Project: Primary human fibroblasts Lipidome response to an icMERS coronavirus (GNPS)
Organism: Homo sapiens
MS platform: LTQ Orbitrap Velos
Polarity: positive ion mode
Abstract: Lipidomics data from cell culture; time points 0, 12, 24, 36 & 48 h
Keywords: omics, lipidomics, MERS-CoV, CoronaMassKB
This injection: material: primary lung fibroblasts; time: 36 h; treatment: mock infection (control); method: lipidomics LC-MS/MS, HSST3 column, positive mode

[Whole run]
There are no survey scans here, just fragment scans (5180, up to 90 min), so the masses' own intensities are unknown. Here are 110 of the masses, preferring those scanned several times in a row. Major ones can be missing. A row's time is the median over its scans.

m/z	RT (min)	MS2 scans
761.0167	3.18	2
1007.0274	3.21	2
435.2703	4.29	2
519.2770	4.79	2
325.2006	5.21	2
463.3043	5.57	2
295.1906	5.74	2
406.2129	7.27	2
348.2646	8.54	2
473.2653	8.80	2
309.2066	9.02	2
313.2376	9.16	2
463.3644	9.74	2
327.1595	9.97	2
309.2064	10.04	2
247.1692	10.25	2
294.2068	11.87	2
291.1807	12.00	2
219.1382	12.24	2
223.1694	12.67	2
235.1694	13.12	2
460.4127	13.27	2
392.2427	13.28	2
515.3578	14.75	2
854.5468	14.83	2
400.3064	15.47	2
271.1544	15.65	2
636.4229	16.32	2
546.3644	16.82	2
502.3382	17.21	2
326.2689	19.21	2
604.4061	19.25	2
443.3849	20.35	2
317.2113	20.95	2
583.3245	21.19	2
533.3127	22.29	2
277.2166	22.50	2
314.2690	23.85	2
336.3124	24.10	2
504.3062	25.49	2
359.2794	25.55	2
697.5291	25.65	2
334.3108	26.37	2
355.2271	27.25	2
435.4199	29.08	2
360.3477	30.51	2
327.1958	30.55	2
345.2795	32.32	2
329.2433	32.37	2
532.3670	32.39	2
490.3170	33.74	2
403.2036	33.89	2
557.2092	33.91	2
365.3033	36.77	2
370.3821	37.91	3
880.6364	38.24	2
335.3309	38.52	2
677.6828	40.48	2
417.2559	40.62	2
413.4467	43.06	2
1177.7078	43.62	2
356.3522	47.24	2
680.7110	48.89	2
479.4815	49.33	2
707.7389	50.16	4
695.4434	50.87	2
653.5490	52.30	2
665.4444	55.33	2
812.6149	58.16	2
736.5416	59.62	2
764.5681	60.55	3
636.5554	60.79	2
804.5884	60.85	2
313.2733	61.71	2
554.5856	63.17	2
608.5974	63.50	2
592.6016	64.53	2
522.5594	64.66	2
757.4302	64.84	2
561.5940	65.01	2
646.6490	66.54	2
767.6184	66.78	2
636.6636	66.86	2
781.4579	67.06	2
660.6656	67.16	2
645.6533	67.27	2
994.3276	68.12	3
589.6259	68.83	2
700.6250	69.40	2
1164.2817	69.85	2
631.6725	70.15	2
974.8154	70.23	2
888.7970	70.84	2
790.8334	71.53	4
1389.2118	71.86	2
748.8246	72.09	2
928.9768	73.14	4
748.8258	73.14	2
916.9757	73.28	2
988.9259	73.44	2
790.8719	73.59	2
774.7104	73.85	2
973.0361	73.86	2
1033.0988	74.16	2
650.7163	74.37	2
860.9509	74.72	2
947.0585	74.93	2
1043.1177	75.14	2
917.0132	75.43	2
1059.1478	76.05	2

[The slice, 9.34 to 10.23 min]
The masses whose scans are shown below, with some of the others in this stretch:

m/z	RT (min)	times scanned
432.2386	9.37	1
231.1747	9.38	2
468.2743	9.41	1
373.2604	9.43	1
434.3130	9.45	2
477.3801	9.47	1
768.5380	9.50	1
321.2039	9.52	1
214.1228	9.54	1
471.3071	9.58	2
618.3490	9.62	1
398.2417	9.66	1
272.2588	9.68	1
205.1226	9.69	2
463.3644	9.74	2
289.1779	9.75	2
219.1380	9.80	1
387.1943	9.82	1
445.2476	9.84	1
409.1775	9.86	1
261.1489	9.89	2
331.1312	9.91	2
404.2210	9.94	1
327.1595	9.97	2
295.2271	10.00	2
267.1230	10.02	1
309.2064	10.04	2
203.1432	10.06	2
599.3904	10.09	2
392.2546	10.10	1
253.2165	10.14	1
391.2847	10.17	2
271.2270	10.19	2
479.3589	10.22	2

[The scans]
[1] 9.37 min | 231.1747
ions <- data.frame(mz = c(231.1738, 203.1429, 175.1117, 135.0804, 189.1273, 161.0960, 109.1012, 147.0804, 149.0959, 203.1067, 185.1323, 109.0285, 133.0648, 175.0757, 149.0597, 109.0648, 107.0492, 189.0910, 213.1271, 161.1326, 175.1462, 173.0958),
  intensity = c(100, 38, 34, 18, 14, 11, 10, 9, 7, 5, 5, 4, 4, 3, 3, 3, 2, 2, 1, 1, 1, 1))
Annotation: The ion is C16H23O+. Confidence 0.99.
Assigned peaks:
- 231.1738 = C16H23O+ precursor
- 203.1429 = C14H19O+
- 189.1273 = C13H17O+
- 185.1323 = C14H17+
- 175.1117 = C12H15O+
- 161.0960 = C11H13O+
- 149.0959 = C10H13O+
- 147.0804 = C10H11O+
- 135.0804 = C9H11O+
- 133.0648 = C9H9O+
- 109.1012 = C8H13+
- 109.0648 = C7H9O+
- 107.0492 = C7H7O+

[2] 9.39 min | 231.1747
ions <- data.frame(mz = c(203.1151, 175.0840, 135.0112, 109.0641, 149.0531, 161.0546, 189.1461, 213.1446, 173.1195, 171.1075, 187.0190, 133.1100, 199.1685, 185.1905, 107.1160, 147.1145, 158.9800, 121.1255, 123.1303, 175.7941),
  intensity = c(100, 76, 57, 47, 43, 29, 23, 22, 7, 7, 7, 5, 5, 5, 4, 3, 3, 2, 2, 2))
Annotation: The ion is C16H23O+. This scan alone may not settle the call. Much of the strong signal is not assigned to this ion.

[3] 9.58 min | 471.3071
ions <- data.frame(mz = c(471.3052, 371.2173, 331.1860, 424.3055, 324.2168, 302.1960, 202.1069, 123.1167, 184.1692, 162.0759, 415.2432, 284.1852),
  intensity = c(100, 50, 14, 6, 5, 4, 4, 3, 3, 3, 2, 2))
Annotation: Tentative composition C24H43N2O7+. Confidence 0.78.
Assigned peaks:
- 471.3052 = C24H43N2O7+ precursor
- 415.2432 = C20H35N2O7+
- 371.2173 = C18H31N2O6+
- 331.1860 = C15H27N2O6+
- 324.2168 = C18H30NO4+
- 302.1960 = C15H28NO5+
- 284.1852 = C15H26NO4+
- 202.1069 = C9H16NO4+
- 184.1692 = C11H22NO+
- 162.0759 = C6H12NO4+
- 123.1167 = C9H15+

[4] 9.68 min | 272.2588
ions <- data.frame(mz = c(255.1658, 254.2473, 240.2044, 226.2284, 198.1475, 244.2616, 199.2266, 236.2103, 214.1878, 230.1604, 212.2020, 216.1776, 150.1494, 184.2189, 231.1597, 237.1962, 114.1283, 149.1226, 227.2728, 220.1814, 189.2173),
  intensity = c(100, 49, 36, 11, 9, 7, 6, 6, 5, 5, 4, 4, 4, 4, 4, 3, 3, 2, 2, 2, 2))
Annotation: Tentative composition C16H34NO2+.

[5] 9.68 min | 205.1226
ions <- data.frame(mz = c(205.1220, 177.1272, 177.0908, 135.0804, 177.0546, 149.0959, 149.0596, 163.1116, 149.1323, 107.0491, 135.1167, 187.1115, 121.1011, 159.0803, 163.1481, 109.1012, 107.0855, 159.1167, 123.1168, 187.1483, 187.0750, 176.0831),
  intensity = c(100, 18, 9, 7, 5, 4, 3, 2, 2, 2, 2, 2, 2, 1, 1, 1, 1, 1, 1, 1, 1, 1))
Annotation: Ion C13H17O2+, likely [M+H]+ of C13H16O2; structure open. Confidence 0.75.
Assigned peaks:
- 205.1220 = C13H17O2+ precursor
- 187.1115 = C13H15O+
- 177.1272 = C12H17O+
- 177.0908 = C11H13O2+
- 163.1116 = C11H15O+
- 159.0803 = C11H11O+
- 149.1323 = C11H17+
- 149.0959 = C10H13O+
- 149.0596 = C9H9O2+
- 135.1167 = C10H15+
- 135.0804 = C9H11O+
- 121.1011 = C9H13+
- 109.1012 = C8H13+
- 107.0855 = C8H11+
- 107.0491 = C7H7O+

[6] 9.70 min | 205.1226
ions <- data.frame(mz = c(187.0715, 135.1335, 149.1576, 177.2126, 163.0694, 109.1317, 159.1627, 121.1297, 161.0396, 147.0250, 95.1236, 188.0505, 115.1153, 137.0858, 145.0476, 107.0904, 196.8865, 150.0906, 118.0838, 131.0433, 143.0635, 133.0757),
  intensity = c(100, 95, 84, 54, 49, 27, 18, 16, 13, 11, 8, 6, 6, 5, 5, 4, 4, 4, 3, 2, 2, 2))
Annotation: The ion is C13H17O2+. This scan alone may not settle the call. Much of the strong signal is not assigned to this ion.

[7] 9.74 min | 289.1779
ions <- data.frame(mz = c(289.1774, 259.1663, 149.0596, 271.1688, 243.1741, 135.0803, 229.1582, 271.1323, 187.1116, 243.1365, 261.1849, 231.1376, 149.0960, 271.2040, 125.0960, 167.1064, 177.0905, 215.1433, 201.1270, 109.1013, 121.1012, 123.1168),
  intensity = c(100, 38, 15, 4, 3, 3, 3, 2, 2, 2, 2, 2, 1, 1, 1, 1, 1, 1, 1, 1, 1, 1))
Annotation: Tentative composition C18H25O3+. This spectrum alone may not be enough to confirm it.

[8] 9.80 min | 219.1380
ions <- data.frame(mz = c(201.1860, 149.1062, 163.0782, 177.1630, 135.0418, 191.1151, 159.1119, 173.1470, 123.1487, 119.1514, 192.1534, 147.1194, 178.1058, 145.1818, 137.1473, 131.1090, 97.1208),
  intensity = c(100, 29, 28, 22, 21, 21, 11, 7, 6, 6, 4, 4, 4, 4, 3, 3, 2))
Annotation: Tentative composition C14H19O2+. This scan alone may not settle the call. Much of the strong signal is not assigned to this ion.

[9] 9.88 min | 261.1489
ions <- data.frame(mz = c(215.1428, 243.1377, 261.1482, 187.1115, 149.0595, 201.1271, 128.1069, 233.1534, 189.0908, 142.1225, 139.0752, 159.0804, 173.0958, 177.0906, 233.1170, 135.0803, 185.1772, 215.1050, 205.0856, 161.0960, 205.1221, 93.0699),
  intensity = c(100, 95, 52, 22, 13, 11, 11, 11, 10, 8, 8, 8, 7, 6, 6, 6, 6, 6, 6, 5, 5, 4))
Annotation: Ion C16H21O3+, likely [M+H]+ of C16H20O3; structure open. Confidence 0.85.
Assigned peaks:
- 261.1482 = C16H21O3+ precursor
- 243.1377 = C16H19O2+
- 233.1534 = C15H21O2+
- 233.1170 = C14H17O3+
- 215.1428 = C15H19O+
- 215.1050 = C14H15O2+
- 205.1221 = C13H17O2+
- 205.0856 = C12H13O3+
- 201.1271 = C14H17O+
- 189.0908 = C12H13O2+
- 187.1115 = C13H15O+
- 177.0906 = C11H13O2+
- 173.0958 = C12H13O+
- 161.0960 = C11H13O+
- 159.0804 = C11H11O+
- 149.0595 = C9H9O2+
- 139.0752 = C8H11O2+
- 135.0803 = C9H11O+
- 93.0699 = C7H9+

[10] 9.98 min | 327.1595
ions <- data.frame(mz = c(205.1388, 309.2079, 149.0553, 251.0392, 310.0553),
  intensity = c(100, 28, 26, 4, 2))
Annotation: The ion is C20H23O4+. This scan alone may not settle the call. Much of the strong signal is not assigned to this ion.

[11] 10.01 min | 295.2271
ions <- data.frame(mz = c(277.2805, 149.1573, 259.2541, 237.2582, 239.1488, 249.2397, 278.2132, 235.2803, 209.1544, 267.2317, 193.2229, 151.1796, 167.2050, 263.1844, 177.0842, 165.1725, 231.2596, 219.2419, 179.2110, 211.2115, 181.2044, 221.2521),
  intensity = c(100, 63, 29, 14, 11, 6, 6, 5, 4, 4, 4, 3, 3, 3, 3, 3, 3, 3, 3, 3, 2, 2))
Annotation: The ion is C18H31O3+. This scan alone may not settle the call. Much of the strong signal is not assigned to this ion.

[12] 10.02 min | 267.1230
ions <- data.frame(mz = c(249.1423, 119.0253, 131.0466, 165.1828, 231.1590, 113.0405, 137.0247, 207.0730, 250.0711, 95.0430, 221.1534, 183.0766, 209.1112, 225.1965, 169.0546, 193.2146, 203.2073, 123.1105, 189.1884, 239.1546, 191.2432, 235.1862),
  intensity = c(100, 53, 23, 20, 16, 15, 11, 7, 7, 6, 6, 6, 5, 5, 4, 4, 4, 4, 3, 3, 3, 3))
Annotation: Tentative composition C14H19O5+. This spectrum alone may not be enough to confirm it. Much of the strong signal is not assigned to this ion.

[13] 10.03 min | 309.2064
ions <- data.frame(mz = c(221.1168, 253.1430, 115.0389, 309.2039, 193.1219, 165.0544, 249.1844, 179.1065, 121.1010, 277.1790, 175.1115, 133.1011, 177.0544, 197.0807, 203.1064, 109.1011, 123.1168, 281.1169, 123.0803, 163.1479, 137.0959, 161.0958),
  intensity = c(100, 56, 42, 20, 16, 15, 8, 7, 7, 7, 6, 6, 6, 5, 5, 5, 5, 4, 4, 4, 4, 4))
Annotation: The ion is C18H29O4+. Confidence 0.99.
Assigned peaks:
- 309.2039 = C18H29O4+ precursor
- 277.1790 = C17H25O3+
- 253.1430 = C14H21O4+
- 249.1844 = C16H25O2+
- 221.1168 = C13H17O3+
- 197.0807 = C10H13O4+
- 193.1219 = C12H17O2+
- 179.1065 = C11H15O2+
- 175.1115 = C12H15O+
- 165.0544 = C9H9O3+
- 133.1011 = C10H13+
- 123.1168 = C9H15+
- 123.0803 = C8H11O+
- 121.1010 = C9H13+
- 115.0389 = C5H7O3+
- 109.1011 = C8H13+

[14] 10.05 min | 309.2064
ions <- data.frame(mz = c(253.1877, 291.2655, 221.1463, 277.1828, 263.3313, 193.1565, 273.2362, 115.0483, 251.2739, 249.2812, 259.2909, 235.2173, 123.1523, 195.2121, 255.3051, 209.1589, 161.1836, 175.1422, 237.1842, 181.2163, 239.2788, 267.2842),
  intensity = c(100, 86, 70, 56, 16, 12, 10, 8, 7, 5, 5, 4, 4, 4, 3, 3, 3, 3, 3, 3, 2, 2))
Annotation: The ion is C18H29O4+. This scan alone may not settle the call. Much of the strong signal is not assigned to this ion.

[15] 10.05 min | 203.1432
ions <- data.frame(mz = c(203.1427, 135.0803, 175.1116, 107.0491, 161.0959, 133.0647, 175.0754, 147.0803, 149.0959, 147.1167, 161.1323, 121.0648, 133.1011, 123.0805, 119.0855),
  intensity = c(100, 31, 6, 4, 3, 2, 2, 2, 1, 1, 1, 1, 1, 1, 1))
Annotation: The ion is C14H19O+. Confidence 0.99.
Assigned peaks:
- 203.1427 = C14H19O+ precursor
- 175.1116 = C12H15O+
- 161.0959 = C11H13O+
- 147.0803 = C10H11O+
- 135.0803 = C9H11O+
- 133.0647 = C9H9O+
- 107.0491 = C7H7O+

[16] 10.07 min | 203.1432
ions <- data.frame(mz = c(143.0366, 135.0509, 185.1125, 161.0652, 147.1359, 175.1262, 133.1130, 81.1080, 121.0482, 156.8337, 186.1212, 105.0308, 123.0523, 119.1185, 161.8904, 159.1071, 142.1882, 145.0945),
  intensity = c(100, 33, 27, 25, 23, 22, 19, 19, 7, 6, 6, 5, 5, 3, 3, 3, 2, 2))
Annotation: The ion is C14H19O+. This scan alone may not settle the call. Much of the strong signal is not assigned to this ion.

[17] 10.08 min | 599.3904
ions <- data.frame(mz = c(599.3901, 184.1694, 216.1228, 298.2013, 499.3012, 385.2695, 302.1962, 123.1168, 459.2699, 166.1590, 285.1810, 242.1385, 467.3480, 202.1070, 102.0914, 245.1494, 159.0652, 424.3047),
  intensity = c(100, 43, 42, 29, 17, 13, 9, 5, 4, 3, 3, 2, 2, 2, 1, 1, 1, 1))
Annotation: Tentative formulas, best first: C31H55N2O9+, score 0.08. By mass alone: 166.1590 C11H20N+, 123.1168 C9H15+.

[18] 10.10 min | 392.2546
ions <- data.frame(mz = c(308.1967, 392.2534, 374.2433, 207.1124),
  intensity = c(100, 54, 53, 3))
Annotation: Ion C21H34N3O4+, likely [M+H]+ of C21H33N3O4; structure open. Confidence 0.99.
Candidates for C21H33N3O4 [M+H]+, with the chance of each:
- CC(C)(C)C(=O)Nc1cc(NC(=O)C(C)(C)C)c(O)c(NC(=O)C(C)(C)C)c1 (in silico) 4%
- CC(C)CC(=O)Nc1cc(NC(=O)CC(C)C)c(O)c(NC(=O)CC(C)C)c1 (in silico) 4%
- CCCCC(=O)Nc1cc(NC(=O)CCCC)c(O)c(NC(=O)CCCC)c1 (in silico) 3%
- something else 89%
Assigned peaks:
- 392.2534 = C21H34N3O4+ precursor
- 374.2433 = C21H32N3O3+
- 308.1967 = C16H26N3O3+

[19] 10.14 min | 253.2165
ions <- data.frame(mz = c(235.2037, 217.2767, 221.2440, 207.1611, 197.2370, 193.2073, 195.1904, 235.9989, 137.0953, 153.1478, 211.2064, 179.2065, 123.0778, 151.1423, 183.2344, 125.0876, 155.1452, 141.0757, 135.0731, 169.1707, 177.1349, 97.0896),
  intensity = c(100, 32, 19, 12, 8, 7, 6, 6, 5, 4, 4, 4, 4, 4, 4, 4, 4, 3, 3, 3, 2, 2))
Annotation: Ion C16H29O2+, likely [M+H]+ of C16H28O2; structure open.

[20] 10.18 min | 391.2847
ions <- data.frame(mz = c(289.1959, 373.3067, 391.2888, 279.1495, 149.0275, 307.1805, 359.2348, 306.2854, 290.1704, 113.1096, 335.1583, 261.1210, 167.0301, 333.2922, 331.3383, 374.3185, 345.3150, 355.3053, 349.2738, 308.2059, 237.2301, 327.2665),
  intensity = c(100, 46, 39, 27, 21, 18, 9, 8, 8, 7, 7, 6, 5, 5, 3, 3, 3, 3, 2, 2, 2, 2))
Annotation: Tentative composition C24H39O4+.

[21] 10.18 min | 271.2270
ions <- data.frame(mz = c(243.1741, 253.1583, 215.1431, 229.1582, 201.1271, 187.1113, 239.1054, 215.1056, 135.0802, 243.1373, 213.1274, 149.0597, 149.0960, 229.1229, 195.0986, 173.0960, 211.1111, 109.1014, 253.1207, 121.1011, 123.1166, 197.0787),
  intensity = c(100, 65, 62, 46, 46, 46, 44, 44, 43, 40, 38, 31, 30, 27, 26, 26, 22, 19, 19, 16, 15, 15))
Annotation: Tentative composition C16H31O3+. This scan alone may not settle the call.

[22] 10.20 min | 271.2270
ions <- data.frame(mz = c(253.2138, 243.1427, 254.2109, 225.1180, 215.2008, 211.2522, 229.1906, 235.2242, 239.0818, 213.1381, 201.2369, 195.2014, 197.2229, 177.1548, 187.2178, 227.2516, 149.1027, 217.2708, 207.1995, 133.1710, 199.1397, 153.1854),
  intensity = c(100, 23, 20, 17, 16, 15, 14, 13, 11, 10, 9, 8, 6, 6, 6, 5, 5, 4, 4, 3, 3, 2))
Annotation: Tentative composition C16H31O3+.

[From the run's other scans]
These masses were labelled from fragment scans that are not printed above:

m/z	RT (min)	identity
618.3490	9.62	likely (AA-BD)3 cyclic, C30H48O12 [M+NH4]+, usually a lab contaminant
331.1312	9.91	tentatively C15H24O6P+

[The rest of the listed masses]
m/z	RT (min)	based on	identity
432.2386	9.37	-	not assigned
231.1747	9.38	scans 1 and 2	C16H23O+
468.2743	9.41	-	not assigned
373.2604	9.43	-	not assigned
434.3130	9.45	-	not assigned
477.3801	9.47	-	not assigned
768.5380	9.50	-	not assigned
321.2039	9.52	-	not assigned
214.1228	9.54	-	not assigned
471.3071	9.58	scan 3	tentatively C24H43N2O7+
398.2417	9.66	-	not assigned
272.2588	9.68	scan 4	tentatively C16H34NO2+
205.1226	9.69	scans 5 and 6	probably C13H16O2 [M+H]+
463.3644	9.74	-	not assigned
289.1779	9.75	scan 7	tentatively C18H25O3+
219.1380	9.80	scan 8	tentatively C14H19O2+ (the spectrum may be mixed)
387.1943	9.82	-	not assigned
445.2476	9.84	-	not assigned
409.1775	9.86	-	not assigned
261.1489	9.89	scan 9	probably C16H20O3 [M+H]+
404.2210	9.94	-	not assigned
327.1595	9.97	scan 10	probably C20H23O4+ (the spectrum may be mixed)
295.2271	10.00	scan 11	probably C18H31O3+ (the spectrum may be mixed)
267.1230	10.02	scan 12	tentatively C14H19O5+ (the spectrum may be mixed)
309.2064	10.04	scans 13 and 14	C18H29O4+
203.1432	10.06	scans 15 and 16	C14H19O+
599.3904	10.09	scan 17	not assigned
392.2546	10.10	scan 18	probably C21H33N3O4 [M+H]+
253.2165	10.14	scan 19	probably C16H28O2 [M+H]+
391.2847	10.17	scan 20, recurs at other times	tentatively C24H39O4+ (perhaps background, or a peak's tail)
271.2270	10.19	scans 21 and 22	tentatively C16H31O3+
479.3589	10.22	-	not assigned